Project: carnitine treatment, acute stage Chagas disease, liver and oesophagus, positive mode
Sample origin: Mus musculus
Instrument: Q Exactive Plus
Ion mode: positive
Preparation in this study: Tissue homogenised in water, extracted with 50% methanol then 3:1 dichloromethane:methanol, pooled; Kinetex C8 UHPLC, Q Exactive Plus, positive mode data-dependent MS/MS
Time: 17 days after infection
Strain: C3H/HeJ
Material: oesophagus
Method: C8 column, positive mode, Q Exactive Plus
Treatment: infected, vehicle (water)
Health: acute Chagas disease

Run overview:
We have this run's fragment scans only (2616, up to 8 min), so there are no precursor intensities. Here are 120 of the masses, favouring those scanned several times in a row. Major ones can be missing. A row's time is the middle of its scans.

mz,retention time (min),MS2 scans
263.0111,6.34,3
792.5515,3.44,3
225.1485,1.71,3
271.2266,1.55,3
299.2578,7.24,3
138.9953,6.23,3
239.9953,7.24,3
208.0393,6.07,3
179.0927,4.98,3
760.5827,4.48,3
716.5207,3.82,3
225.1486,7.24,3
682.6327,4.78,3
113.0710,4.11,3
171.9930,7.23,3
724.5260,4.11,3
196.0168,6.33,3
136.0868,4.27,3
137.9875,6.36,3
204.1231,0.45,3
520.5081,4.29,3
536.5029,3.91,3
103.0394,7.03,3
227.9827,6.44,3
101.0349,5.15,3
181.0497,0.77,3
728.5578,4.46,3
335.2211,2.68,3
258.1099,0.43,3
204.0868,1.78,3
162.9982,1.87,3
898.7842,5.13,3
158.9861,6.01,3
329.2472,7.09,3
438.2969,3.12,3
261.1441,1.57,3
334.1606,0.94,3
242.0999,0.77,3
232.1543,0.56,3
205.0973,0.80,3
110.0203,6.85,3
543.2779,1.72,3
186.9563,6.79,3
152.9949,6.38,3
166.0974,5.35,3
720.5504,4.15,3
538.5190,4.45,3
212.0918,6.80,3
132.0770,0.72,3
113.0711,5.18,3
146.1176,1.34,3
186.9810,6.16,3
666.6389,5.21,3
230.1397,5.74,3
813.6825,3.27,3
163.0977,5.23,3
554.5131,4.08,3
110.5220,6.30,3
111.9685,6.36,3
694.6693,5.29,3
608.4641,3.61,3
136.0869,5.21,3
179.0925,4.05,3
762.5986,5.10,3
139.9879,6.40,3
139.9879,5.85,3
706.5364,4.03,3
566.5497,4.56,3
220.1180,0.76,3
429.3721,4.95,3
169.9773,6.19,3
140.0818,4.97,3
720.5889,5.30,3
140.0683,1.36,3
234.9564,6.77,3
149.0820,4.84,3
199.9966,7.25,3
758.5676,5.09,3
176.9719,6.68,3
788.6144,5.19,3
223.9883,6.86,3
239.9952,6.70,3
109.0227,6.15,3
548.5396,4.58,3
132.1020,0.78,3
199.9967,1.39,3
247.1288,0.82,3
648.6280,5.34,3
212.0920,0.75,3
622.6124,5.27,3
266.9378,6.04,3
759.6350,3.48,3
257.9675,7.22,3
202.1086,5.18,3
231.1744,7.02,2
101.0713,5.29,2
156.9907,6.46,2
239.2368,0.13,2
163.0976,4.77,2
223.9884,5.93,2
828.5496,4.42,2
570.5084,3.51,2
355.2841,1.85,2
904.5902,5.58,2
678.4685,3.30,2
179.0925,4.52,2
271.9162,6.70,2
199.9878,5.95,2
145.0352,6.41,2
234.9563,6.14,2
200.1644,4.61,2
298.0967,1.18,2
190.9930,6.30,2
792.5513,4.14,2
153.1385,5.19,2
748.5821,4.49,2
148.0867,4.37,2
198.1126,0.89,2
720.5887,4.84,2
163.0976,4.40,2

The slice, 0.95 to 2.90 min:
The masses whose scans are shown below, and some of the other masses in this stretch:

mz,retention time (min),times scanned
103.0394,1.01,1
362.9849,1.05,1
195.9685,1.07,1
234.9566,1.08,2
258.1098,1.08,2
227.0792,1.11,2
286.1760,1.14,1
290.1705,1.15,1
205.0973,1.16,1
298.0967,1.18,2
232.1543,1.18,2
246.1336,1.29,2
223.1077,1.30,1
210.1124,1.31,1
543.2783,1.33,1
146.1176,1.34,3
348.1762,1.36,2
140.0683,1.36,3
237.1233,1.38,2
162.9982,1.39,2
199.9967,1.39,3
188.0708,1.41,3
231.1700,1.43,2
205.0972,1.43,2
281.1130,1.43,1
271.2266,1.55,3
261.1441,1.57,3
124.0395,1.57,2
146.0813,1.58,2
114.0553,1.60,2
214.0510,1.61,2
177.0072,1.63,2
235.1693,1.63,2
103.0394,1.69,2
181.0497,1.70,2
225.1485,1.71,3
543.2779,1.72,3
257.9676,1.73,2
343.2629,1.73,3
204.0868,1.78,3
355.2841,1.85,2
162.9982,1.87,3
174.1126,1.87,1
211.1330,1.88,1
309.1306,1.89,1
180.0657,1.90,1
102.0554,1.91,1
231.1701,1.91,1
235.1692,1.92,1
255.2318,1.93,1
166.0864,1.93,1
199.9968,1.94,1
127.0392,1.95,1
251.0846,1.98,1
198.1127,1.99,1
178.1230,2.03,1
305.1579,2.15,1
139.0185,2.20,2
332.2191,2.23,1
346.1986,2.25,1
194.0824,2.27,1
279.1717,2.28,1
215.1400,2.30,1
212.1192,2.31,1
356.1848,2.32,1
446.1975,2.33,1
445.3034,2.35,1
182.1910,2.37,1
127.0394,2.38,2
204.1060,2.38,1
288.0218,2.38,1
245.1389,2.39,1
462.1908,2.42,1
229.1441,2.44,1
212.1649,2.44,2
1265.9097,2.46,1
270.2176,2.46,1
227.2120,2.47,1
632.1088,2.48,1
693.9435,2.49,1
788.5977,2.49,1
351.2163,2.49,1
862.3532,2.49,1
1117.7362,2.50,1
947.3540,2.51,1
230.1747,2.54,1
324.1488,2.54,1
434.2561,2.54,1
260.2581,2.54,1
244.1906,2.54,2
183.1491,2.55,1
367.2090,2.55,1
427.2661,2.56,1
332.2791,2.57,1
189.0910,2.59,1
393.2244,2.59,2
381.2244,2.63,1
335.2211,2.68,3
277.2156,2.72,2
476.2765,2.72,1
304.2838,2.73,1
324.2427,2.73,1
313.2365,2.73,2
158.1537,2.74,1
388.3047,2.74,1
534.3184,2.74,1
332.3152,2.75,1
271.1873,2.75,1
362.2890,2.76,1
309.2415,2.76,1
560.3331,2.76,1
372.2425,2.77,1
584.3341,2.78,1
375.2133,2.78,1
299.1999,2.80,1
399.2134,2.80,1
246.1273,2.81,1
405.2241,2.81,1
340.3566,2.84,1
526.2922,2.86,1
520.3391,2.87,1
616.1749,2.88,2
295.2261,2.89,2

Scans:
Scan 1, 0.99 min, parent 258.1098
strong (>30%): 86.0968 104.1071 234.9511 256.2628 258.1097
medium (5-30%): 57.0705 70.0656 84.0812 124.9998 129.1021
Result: Ion formula C8H21NO6P+; adduct and structure open.
Peak assignments: 258.1097 C8H21NO6P+ (precursor); 124.9998 C2H6O4P+; 104.1071 C5H14NO+; 86.0968 C5H12N+; 84.0812 C5H10N+; 70.0656 C4H8N+; 57.0705 C4H9+

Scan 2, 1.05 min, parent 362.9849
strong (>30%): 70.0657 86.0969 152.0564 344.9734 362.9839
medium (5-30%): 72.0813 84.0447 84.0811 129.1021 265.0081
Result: Neutral losses: H3PO4 to 265.0081. Small ions: 86.0969 C5H12N+, 84.0811 C5H10N+, 84.0447 C4H6NO+, 72.0813 C4H10N+, 70.0657 C4H8N+. Commonly read as 86.0969 (leucine or isoleucine immonium), 84.0811 (lysine or pipecolate immonium), 84.0447 (glutamate or glutamine fragment), though other structures fit.

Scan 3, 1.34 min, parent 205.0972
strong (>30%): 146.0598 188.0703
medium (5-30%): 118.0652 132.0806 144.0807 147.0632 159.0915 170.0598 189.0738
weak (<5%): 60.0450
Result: Level 2: Tryptophan | C11H12N2O2 | [M+H]+ | NC(Cc1c[nH]c2ccccc12)C(=O)O Alternative with the same formula: O=C(O)CNCc1c[nH]c2ccccc12.
Peak assignments: 188.0703 C11H10NO2+; 170.0598 C11H8NO+; 159.0915 C10H11N2+; 146.0598 C9H8NO+; 144.0807 C10H10N+; 132.0806 C9H10N+; 118.0652 C8H8N+

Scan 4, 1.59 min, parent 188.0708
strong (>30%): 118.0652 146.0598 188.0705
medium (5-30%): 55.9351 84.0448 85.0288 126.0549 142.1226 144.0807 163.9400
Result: This mass peaks at the same time as that of scan 3, and the two masses fit one molecule, C11H12N2O2, as [M+H]+ there and [M+H-NH3]+ here. The ion is then C11H10NO2+.
Peak assignments: 188.0705 C11H10NO2+ (precursor); 146.0598 C9H8NO+; 144.0807 C10H10N+; 118.0652 C8H8N+; 85.0288 C4H5O2+; 84.0448 C4H6NO+

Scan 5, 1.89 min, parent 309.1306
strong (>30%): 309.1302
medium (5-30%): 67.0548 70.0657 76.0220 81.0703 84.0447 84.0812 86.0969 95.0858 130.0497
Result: Best ion formula, uncertain: C12H17N6O4+. This ion alone may not settle the call.
Peak assignments: 309.1302 C12H17N6O4+ (precursor); 130.0497 C5H8NO3+; 95.0858 C7H11+; 86.0969 C5H12N+; 84.0812 C5H10N+; 84.0447 C4H6NO+; 81.0703 C6H9+; 70.0657 C4H8N+; 67.0548 C5H7+

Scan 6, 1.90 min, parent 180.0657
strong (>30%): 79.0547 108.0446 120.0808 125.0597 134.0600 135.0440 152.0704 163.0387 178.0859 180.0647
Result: Likely formula C9H9NO3 ([M+H]+, ion C9H10NO3+). This scan alone may not settle the call.
Ranked candidates for C9H11NO4 [M+H-H2O]+: 0.16 dopa, NC(Cc1ccc(O)c(O)c1)C(=O)O; 0.84 something else
Peak assignments: 180.0647 C9H10NO3+ (precursor); 163.0387 C9H7O3+; 152.0704 C8H10NO2+; 135.0440 C8H7O2+; 134.0600 C8H8NO+; 125.0597 C7H9O2+; 108.0446 C6H6NO+; 79.0547 C6H7+

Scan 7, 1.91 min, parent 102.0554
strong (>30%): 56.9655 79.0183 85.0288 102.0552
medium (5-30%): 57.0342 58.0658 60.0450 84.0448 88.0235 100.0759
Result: Best ion formula, uncertain: C4H8NO2+.
Peak assignments: 102.0552 C4H8NO2+ (precursor); 85.0288 C4H5O2+; 84.0448 C4H6NO+; 60.0450 C2H6NO+; 58.0658 C3H8N+; 57.0342 C3H5O+

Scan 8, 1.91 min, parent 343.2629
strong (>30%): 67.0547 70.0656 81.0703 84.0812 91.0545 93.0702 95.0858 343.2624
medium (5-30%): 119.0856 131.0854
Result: Small ions: 131.0854 C10H11+, 119.0856 C9H11+, 95.0858 C7H11+, 93.0702 C7H9+, 91.0545 C7H7+, 84.0812 C5H10N+, 81.0703 C6H9+, 70.0656 C4H8N+, 67.0547 C5H7+. Commonly read as 91.0545 (benzyl or tropylium), 84.0812 (lysine or pipecolate immonium), 70.0656 (proline immonium), though other structures fit.

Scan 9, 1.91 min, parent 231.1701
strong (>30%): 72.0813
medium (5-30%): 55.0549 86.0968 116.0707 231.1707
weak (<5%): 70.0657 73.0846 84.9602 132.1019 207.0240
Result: Formula C11H22N2O3, ion [M+H]+. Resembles ValylIsoleucine (CCC(C)C(NC(=O)C(N)C(C)C)C(=O)O) but not peak for peak; possibly an isomer. Compound class: Organic acids and derivatives / Carboxylic acids and derivatives.
Peak assignments: 231.1707 C11H23N2O3+ (precursor); 132.1019 C6H14NO2+; 116.0707 C5H10NO2+; 86.0968 C5H12N+; 72.0813 C4H10N+; 70.0657 C4H8N+; 55.0549 C4H7+

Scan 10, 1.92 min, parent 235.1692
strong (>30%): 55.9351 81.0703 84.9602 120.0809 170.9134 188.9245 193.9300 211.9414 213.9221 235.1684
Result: Small ions: 81.0703 C6H9+.

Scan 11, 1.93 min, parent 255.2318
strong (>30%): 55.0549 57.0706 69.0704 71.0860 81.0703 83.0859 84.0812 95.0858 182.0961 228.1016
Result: Small ions: 95.0858 C7H11+, 83.0859 C6H11+, 81.0703 C6H9+, 71.0860 C5H11+, 69.0704 C5H9+, 57.0706 C4H9+, 55.0549 C4H7+.

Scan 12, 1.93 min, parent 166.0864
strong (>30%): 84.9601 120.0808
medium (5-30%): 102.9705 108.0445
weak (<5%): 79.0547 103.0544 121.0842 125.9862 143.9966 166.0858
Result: Likely formula C9H11NO2 ([M+H]+, ion C9H12NO2+). Some main peaks are unassigned, so the spectrum may be mixed.

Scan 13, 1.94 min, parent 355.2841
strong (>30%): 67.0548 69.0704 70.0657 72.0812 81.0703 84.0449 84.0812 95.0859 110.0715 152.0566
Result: Small ions: 110.0715 C5H8N3+, 95.0859 C7H11+, 84.0812 C5H10N+, 84.0449 C4H6NO+, 81.0703 C6H9+, 72.0812 C4H10N+, 70.0657 C4H8N+, 69.0704 C5H9+, 67.0548 C5H7+. Commonly read as 110.0715 (histidine immonium), 84.0812 (lysine or pipecolate immonium), 84.0449 (glutamate or glutamine fragment), though other structures fit.

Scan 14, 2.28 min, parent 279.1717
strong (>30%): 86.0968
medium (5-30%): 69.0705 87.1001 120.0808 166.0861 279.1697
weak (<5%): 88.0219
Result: Likely formula C15H22N2O3 ([M+H]+, ion C15H23N2O3+). Class: Carboxylic acids and derivatives.
Ranked candidates for C15H22N2O3 [M+H]+: 0.20 H-Leu-Phe-OH, CC(C)CC(N)C(=O)NC(Cc1ccccc1)C(=O)O; 0.12 H-Ile-Phe, CCC(C)C(N)C(=O)NC(Cc1ccccc1)C(=O)O; 0.68 something else
Peak assignments: 279.1697 C15H23N2O3+ (precursor); 166.0861 C9H12NO2+; 120.0808 C8H10N+; 86.0968 C5H12N+; 69.0705 C5H9+

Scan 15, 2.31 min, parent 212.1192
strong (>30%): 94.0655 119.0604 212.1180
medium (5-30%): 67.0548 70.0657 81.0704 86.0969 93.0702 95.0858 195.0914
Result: Small ions: 119.0604 C7H7N2+, 95.0858 C7H11+, 94.0655 C6H8N+, 93.0702 C7H9+, 86.0969 C5H12N+, 81.0704 C6H9+, 70.0657 C4H8N+, 67.0548 C5H7+. Commonly read as 86.0969 (leucine or isoleucine immonium), 70.0657 (proline immonium), though other structures fit.

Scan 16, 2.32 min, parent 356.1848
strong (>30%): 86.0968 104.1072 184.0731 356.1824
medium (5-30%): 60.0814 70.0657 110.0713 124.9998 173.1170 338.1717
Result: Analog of LPC 10:0; mass difference -56.0626, -C4H8. (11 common, 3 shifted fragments) That gives C14H30NO7P ([M+H]+). Probably C4H8 fewer (shorter chain); the site is not known. The formula is firmer than the structure.
Peak assignments: 356.1824 C14H31NO7P+ (precursor); 338.1717 C14H29NO6P+; 184.0731 C5H15NO4P+; 173.1170 C9H17O3+; 124.9998 C2H6O4P+; 104.1072 C5H14NO+; 86.0968 C5H12N+; 70.0657 C4H8N+; 60.0814 C3H10N+

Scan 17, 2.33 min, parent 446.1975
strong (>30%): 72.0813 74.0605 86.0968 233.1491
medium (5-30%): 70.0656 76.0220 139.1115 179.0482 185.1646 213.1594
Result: Lipid *NC(CCC(=O)NC(CS)C(=O)NCC(=O)O)C(=O)O with * = one 9:1 acyl chain (C19H31N3O7S, [M+H]+), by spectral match.
Peak assignments: 233.1491 C10H21N2O4+; 213.1594 C11H21N2O2+; 185.1646 C10H21N2O+; 139.1115 C9H15O+; 86.0968 C5H12N+; 76.0220 C2H6NS+; 74.0605 C3H8NO+; 72.0813 C4H10N+; 70.0656 C4H8N+

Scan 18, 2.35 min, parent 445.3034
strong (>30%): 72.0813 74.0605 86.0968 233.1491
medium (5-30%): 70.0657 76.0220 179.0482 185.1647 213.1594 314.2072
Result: Likely formula C21H40N4O6 ([M+H]+, ion C21H41N4O6+).
Peak assignments: 314.2072 C15H28N3O4+; 233.1491 C10H21N2O4+; 213.1594 C11H21N2O2+; 185.1647 C10H21N2O+; 86.0968 C5H12N+; 74.0605 C3H8NO+; 72.0813 C4H10N+; 70.0657 C4H8N+

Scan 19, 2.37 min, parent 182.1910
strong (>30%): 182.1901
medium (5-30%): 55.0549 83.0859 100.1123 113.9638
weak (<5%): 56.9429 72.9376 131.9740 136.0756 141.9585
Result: Ion formula C12H24N+; adduct and structure open. Class: Organonitrogen compounds.
Peak assignments: 182.1901 C12H24N+ (precursor); 100.1123 C6H14N+; 83.0859 C6H11+; 55.0549 C4H7+

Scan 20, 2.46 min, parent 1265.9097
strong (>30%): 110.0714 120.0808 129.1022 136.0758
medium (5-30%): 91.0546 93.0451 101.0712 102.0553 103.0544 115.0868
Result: Small ions: 120.0808 C8H10N+, 115.0868 C5H11N2O+, 110.0714 C5H8N3+, 103.0544 C8H7+, 102.0553 C4H8NO2+, 101.0712 C4H9N2O+, 93.0451 C5H5N2+, 91.0546 C7H7+. Commonly read as 120.0808 (phenylalanine immonium), 110.0714 (histidine immonium), 91.0546 (benzyl or tropylium), though other structures fit.

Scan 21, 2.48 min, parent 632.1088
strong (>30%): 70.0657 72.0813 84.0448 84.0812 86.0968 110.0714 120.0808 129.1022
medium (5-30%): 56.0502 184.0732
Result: Best ion formula, uncertain: C26H27Cl2F3N5O4S+.
Peak assignments: 129.1022 C6H13N2O+; 120.0808 C8H10N+; 110.0714 C5H8N3+; 86.0968 C5H12N+; 84.0812 C5H10N+; 84.0448 C4H6NO+; 72.0813 C4H10N+; 70.0657 C4H8N+; 56.0502 C3H6N+

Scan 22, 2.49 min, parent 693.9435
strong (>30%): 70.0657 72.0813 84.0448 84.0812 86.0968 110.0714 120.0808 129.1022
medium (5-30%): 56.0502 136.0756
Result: Small ions: 120.0808 C8H10N+, 110.0714 C5H8N3+, 86.0968 C5H12N+, 84.0812 C5H10N+, 84.0448 C4H6NO+, 72.0813 C4H10N+, 70.0657 C4H8N+, 56.0502 C3H6N+. Commonly read as 120.0808 (phenylalanine immonium), 110.0714 (histidine immonium), 86.0968 (leucine or isoleucine immonium), though other structures fit.

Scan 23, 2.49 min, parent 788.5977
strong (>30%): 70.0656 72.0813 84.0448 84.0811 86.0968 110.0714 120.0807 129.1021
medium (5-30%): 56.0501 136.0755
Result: Small ions: 120.0807 C8H10N+, 110.0714 C5H8N3+, 86.0968 C5H12N+, 84.0811 C5H10N+, 84.0448 C4H6NO+, 72.0813 C4H10N+, 70.0656 C4H8N+, 56.0501 C3H6N+. Commonly read as 120.0807 (phenylalanine immonium), 110.0714 (histidine immonium), 86.0968 (leucine or isoleucine immonium), though other structures fit.

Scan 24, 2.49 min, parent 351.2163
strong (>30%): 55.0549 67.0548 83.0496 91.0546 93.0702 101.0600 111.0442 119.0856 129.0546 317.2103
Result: [M+H]+ of C20H30O5; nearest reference O1C(=CCCCC(=O)O)CC2C1CC(O)C2C=CC(O)CC=CCC, or a close isomer. Class: Organic acids and derivatives > Hydroxy acids and derivatives.
Peak assignments: 129.0546 C6H9O3+; 119.0856 C9H11+; 111.0442 C6H7O2+; 101.0600 C5H9O2+; 93.0702 C7H9+; 91.0546 C7H7+; 83.0496 C5H7O+; 67.0548 C5H7+; 55.0549 C4H7+

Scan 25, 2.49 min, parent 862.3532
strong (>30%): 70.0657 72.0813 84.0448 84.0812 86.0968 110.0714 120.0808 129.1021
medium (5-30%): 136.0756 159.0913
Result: Small ions: 159.0913 C10H11N2+, 120.0808 C8H10N+, 110.0714 C5H8N3+, 86.0968 C5H12N+, 84.0812 C5H10N+, 84.0448 C4H6NO+, 72.0813 C4H10N+, 70.0657 C4H8N+. Commonly read as 120.0808 (phenylalanine immonium), 110.0714 (histidine immonium), 86.0968 (leucine or isoleucine immonium), though other structures fit.

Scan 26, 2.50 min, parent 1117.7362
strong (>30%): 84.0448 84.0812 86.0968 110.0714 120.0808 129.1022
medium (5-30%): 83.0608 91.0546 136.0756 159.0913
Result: Small ions: 159.0913 C10H11N2+, 120.0808 C8H10N+, 110.0714 C5H8N3+, 91.0546 C7H7+, 86.0968 C5H12N+, 84.0812 C5H10N+, 84.0448 C4H6NO+, 83.0608 C4H7N2+. Commonly read as 120.0808 (phenylalanine immonium), 110.0714 (histidine immonium), 86.0968 (leucine or isoleucine immonium), though other structures fit.

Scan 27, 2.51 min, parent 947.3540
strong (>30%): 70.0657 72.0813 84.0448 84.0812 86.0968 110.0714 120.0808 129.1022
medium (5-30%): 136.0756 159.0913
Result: Small ions: 159.0913 C10H11N2+, 120.0808 C8H10N+, 110.0714 C5H8N3+, 86.0968 C5H12N+, 84.0812 C5H10N+, 84.0448 C4H6NO+, 72.0813 C4H10N+, 70.0657 C4H8N+. Commonly read as 120.0808 (phenylalanine immonium), 110.0714 (histidine immonium), 86.0968 (leucine or isoleucine immonium), though other structures fit.

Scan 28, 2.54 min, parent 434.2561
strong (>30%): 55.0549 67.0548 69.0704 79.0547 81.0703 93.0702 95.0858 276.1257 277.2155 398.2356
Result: Likely formula C21H39NO6S ([M+H]+, ion C21H40NO6S+).
Peak assignments: 398.2356 C21H36NO4S+; 277.2155 C18H29O2+; 276.1257 C12H22NO4S+; 95.0858 C7H11+; 93.0702 C7H9+; 81.0703 C6H9+; 79.0547 C6H7+; 69.0704 C5H9+; 67.0548 C5H7+; 55.0549 C4H7+

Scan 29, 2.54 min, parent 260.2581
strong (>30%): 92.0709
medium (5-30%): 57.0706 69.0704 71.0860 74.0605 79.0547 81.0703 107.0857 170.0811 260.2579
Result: Best ion formula, uncertain: C15H34NO2+.
Peak assignments: 260.2579 C15H34NO2+ (precursor); 107.0857 C8H11+; 92.0709 C3H10NO2+; 81.0703 C6H9+; 79.0547 C6H7+; 74.0605 C3H8NO+; 71.0860 C5H11+; 69.0704 C5H9+; 57.0706 C4H9+

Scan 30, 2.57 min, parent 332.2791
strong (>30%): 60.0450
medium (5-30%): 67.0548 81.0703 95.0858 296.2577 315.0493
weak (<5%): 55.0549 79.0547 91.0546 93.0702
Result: Likely formula C18H37NO4 ([M+H]+, ion C18H38NO4+).
Peak assignments: 296.2577 C18H34NO2+; 95.0858 C7H11+; 93.0702 C7H9+; 91.0546 C7H7+; 81.0703 C6H9+; 79.0547 C6H7+; 67.0548 C5H7+; 60.0450 C2H6NO+; 55.0549 C4H7+

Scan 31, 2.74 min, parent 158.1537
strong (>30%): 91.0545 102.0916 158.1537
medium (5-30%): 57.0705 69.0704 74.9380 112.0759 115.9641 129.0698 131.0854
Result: Likely formula C9H19NO ([M+H]+, ion C9H20NO+).

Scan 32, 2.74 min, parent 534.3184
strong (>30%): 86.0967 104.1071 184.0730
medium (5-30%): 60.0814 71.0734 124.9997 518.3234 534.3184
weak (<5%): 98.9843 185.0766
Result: Likely the lipid PC 18:2 (C26H48NO8P, [M+H]+).
Peak assignments: 534.3184 C26H49NO8P+ (precursor); 184.0730 C5H15NO4P+; 124.9997 C2H6O4P+; 104.1071 C5H14NO+; 86.0967 C5H12N+; 60.0814 C3H10N+

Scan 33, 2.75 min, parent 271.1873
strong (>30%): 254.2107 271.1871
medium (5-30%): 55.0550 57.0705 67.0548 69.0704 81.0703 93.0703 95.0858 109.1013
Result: Likely formula C13H28O4 ([M+Na]+, ion C13H28NaO4+). This ion alone may not settle the call.
Peak assignments: 271.1871 C13H28NaO4+ (precursor); 109.1013 C8H13+; 95.0858 C7H11+; 93.0703 C7H9+; 81.0703 C6H9+; 69.0704 C5H9+; 67.0548 C5H7+; 57.0705 C4H9+; 55.0550 C4H7+

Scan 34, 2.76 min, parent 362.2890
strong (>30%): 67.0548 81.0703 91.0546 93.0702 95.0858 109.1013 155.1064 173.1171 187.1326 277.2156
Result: Likely formula C19H36O5 ([M+NH4]+, ion C19H40NO5+). Class: Fatty Acyls.
Peak assignments: 277.2156 C18H29O2+; 187.1326 C10H19O3+; 173.1171 C9H17O3+; 155.1064 C9H15O2+; 109.1013 C8H13+; 95.0858 C7H11+; 93.0702 C7H9+; 91.0546 C7H7+; 81.0703 C6H9+; 67.0548 C5H7+

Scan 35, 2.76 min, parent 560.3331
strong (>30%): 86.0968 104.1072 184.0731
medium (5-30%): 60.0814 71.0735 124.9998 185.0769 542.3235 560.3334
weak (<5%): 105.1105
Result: Likely formula C28H50NO8P ([M+H]+, ion C28H51NO8P+). Class: Glycerophospholipids.
Peak assignments: 560.3334 C28H51NO8P+ (precursor); 542.3235 C28H49NO7P+; 184.0731 C5H15NO4P+; 124.9998 C2H6O4P+; 104.1072 C5H14NO+; 86.0968 C5H12N+; 60.0814 C3H10N+

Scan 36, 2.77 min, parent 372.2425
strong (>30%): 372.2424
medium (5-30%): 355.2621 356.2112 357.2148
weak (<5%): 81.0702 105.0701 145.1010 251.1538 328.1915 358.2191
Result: Ion formula C25H30N3+; adduct and structure open. This scan alone may not settle the call.
Peak assignments: 372.2424 C25H30N3+ (precursor); 356.2112 C24H26N3+; 251.1538 C17H19N2+; 145.1010 C11H13+

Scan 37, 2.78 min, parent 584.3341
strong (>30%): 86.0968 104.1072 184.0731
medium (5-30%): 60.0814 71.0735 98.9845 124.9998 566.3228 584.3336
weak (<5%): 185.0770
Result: Tentatively the lipid LPC 22:6;O (C30H50NO8P, [M+H]+).
Peak assignments: 584.3336 C30H51NO8P+ (precursor); 566.3228 C30H49NO7P+; 184.0731 C5H15NO4P+; 124.9998 C2H6O4P+; 104.1072 C5H14NO+; 98.9845 H4O4P+; 86.0968 C5H12N+; 60.0814 C3H10N+

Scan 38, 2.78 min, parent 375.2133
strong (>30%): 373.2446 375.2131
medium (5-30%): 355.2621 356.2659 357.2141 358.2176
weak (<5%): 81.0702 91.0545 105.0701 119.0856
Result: Ion formula C20H32NaO5+; adduct and structure open. This scan alone may not settle the call.

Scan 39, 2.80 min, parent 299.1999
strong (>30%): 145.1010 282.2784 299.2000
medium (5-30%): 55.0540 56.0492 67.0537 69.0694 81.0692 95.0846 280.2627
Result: Ion formula C20H27O2+; adduct and structure open. This scan alone may not settle the call.

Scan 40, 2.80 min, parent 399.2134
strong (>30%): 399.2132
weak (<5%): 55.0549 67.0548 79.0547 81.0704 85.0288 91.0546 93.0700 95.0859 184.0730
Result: Small ions: 95.0859 C7H11+, 93.0700 C7H9+, 91.0546 C7H7+, 85.0288 C4H5O2+, 81.0704 C6H9+, 79.0547 C6H7+, 67.0548 C5H7+, 55.0549 C4H7+. Commonly read as 91.0546 (benzyl or tropylium), though other structures fit. Formula candidates: C19H31N2O7+ 0.24.

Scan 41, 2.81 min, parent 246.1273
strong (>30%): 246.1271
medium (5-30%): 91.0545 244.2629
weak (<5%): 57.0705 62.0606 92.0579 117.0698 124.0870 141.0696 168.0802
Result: Best ion formula, uncertain: C18H16N+.
Peak assignments: 246.1271 C18H16N+ (precursor); 168.0802 C12H10N+; 141.0696 C11H9+; 117.0698 C9H9+; 91.0545 C7H7+; 57.0705 C4H9+

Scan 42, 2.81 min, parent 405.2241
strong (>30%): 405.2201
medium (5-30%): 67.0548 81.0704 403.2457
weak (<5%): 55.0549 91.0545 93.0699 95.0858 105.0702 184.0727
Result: Small ions: 105.0702 C8H9+, 95.0858 C7H11+, 93.0699 C7H9+, 91.0545 C7H7+, 81.0704 C6H9+, 67.0548 C5H7+, 55.0549 C4H7+. Commonly read as 91.0545 (benzyl or tropylium), though other structures fit.

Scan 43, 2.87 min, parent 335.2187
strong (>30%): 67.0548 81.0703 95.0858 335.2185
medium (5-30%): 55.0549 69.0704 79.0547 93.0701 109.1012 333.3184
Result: Likely formula C18H32O4 ([M+Na]+, ion C18H32NaO4+).
Peak assignments: 335.2185 C18H32NaO4+ (precursor); 109.1012 C8H13+; 95.0858 C7H11+; 93.0701 C7H9+; 81.0703 C6H9+; 79.0547 C6H7+; 69.0704 C5H9+; 67.0548 C5H7+; 55.0549 C4H7+

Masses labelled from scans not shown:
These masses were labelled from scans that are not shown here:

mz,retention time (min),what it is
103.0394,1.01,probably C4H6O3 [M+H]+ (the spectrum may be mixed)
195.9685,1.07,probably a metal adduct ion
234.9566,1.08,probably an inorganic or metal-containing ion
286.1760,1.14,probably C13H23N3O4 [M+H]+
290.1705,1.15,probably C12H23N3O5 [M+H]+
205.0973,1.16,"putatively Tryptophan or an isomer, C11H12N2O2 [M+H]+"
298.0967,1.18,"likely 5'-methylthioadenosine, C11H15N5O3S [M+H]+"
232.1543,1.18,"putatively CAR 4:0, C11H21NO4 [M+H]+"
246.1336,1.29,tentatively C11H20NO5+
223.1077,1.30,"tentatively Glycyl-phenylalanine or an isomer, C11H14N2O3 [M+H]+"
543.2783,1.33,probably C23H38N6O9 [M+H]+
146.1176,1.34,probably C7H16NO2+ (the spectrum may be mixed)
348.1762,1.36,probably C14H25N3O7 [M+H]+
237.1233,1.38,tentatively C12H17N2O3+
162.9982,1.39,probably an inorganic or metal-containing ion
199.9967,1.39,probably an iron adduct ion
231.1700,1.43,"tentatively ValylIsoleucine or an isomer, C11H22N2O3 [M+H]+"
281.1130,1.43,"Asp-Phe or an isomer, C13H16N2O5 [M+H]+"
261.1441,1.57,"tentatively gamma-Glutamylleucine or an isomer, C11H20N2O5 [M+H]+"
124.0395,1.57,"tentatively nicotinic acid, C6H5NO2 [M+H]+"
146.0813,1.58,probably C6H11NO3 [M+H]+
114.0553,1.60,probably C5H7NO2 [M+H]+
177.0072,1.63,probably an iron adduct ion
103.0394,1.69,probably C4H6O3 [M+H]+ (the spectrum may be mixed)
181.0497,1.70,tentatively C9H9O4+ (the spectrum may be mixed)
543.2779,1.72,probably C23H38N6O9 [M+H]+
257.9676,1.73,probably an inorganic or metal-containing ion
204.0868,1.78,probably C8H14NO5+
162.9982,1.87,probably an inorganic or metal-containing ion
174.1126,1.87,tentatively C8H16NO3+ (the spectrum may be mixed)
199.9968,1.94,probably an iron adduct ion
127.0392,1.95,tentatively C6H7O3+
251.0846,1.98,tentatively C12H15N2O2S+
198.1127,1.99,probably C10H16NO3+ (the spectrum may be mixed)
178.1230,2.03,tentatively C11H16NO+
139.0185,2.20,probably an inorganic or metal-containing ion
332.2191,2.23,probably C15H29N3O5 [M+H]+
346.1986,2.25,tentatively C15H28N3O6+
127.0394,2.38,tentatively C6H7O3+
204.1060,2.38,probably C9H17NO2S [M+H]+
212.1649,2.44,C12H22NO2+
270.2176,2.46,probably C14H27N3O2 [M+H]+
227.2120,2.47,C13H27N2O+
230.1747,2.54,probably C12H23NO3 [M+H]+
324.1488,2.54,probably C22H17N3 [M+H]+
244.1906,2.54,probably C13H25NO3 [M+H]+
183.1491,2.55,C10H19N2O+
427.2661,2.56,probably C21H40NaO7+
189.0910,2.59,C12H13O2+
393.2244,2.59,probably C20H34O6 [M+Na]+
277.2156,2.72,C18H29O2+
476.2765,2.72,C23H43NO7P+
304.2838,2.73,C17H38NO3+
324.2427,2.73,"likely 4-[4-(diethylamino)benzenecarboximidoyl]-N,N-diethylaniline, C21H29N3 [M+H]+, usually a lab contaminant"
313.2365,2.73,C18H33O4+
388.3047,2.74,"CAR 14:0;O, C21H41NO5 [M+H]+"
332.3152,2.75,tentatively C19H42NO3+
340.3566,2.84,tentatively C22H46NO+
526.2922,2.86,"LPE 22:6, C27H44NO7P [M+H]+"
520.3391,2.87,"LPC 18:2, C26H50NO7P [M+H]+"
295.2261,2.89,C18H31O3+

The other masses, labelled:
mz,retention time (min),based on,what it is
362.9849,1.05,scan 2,unlabelled
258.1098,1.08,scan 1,C8H21NO6P+
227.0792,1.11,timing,probably [M+Na]+ of the molecule that gives 205.0973 (putatively Tryptophan or an isomer)
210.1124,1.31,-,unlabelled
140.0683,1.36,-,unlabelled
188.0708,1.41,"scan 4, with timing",probably [M+H-NH3]+ of the molecule that gives 205.0972 (putatively Tryptophan or an isomer)
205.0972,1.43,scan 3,"putatively Tryptophan or an isomer, C11H12N2O2 [M+H]+"
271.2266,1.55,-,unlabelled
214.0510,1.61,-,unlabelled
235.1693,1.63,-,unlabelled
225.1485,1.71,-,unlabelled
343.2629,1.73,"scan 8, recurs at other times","unlabelled (perhaps background, or a peak's tail)"
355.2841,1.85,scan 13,unlabelled
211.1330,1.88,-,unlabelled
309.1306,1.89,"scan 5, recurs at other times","tentatively C12H17N6O4+ (perhaps background, or a peak's tail)"
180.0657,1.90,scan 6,probably C9H9NO3 [M+H]+
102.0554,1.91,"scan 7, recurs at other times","tentatively C4H8NO2+ (perhaps background, or a peak's tail)"
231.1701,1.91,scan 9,"tentatively ValylIsoleucine or an isomer, C11H22N2O3 [M+H]+"
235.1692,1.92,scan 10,unlabelled
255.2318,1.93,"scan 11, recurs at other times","unlabelled (perhaps background, or a peak's tail)"
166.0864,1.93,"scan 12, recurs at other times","probably C9H11NO2 [M+H]+ (the spectrum may be mixed) (perhaps background, or a peak's tail)"
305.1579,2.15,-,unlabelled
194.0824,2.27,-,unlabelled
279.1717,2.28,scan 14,probably C15H22N2O3 [M+H]+
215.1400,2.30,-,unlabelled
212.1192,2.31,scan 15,unlabelled
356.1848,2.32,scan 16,probably C14H30NO7P [M+H]+
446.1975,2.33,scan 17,probably C19H31N3O7S [M+H]+
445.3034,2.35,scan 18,probably C21H40N4O6 [M+H]+
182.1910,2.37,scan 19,C12H24N+
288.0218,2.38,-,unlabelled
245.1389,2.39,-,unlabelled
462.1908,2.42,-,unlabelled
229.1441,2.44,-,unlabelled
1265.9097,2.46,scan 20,unlabelled
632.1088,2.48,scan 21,tentatively C26H27Cl2F3N5O4S+
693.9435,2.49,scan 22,unlabelled
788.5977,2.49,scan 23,unlabelled
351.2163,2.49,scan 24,"tentatively CCC=CCC(O)C=CC1C(O)CC2OC(=CCCCC(=O)O)CC21 or an isomer, C20H30O5 [M+H]+"
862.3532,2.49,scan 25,unlabelled
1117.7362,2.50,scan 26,unlabelled
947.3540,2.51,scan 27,unlabelled
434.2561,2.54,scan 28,probably C21H39NO6S [M+H]+
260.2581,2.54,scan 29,tentatively C15H34NO2+
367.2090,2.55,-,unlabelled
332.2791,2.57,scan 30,probably C18H37NO4 [M+H]+
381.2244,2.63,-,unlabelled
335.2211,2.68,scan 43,probably C18H32O4 [M+Na]+
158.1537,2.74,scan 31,probably C9H19NO [M+H]+
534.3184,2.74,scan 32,"likely PC 18:2, C26H48NO8P [M+H]+"
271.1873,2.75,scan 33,probably C13H28O4 [M+Na]+
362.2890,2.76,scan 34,probably C19H36O5 [M+NH4]+
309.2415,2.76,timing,probably [M+H-2H2O]+ of the molecule that gives 362.2890 (C19H36O5)
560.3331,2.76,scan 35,probably C28H50NO8P [M+H]+
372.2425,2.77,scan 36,probably C25H30N3+
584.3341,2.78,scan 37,"tentatively LPC 22:6;O, C30H50NO8P [M+H]+"
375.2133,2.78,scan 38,probably C20H32NaO5+
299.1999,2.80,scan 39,probably C20H27O2+
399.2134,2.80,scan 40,unlabelled
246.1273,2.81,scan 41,tentatively C18H16N+
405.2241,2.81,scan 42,unlabelled
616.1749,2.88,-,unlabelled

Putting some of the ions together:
- At 1.16 min, 2 masses probably come from one molecule, putatively Tryptophan or an isomer (C11H12N2O2): 205.0973 [M+H]+ and 227.0792 [M+Na]+.
- At 1.43 min, 2 masses probably come from one molecule, putatively Tryptophan or an isomer (C11H12N2O2): 205.0972 [M+H]+ and 188.0708 [M+H-NH3]+.
- At 2.76 min, 2 masses probably come from one molecule, C19H36O5: 362.2890 [M+NH4]+ and 309.2415 [M+H-2H2O]+.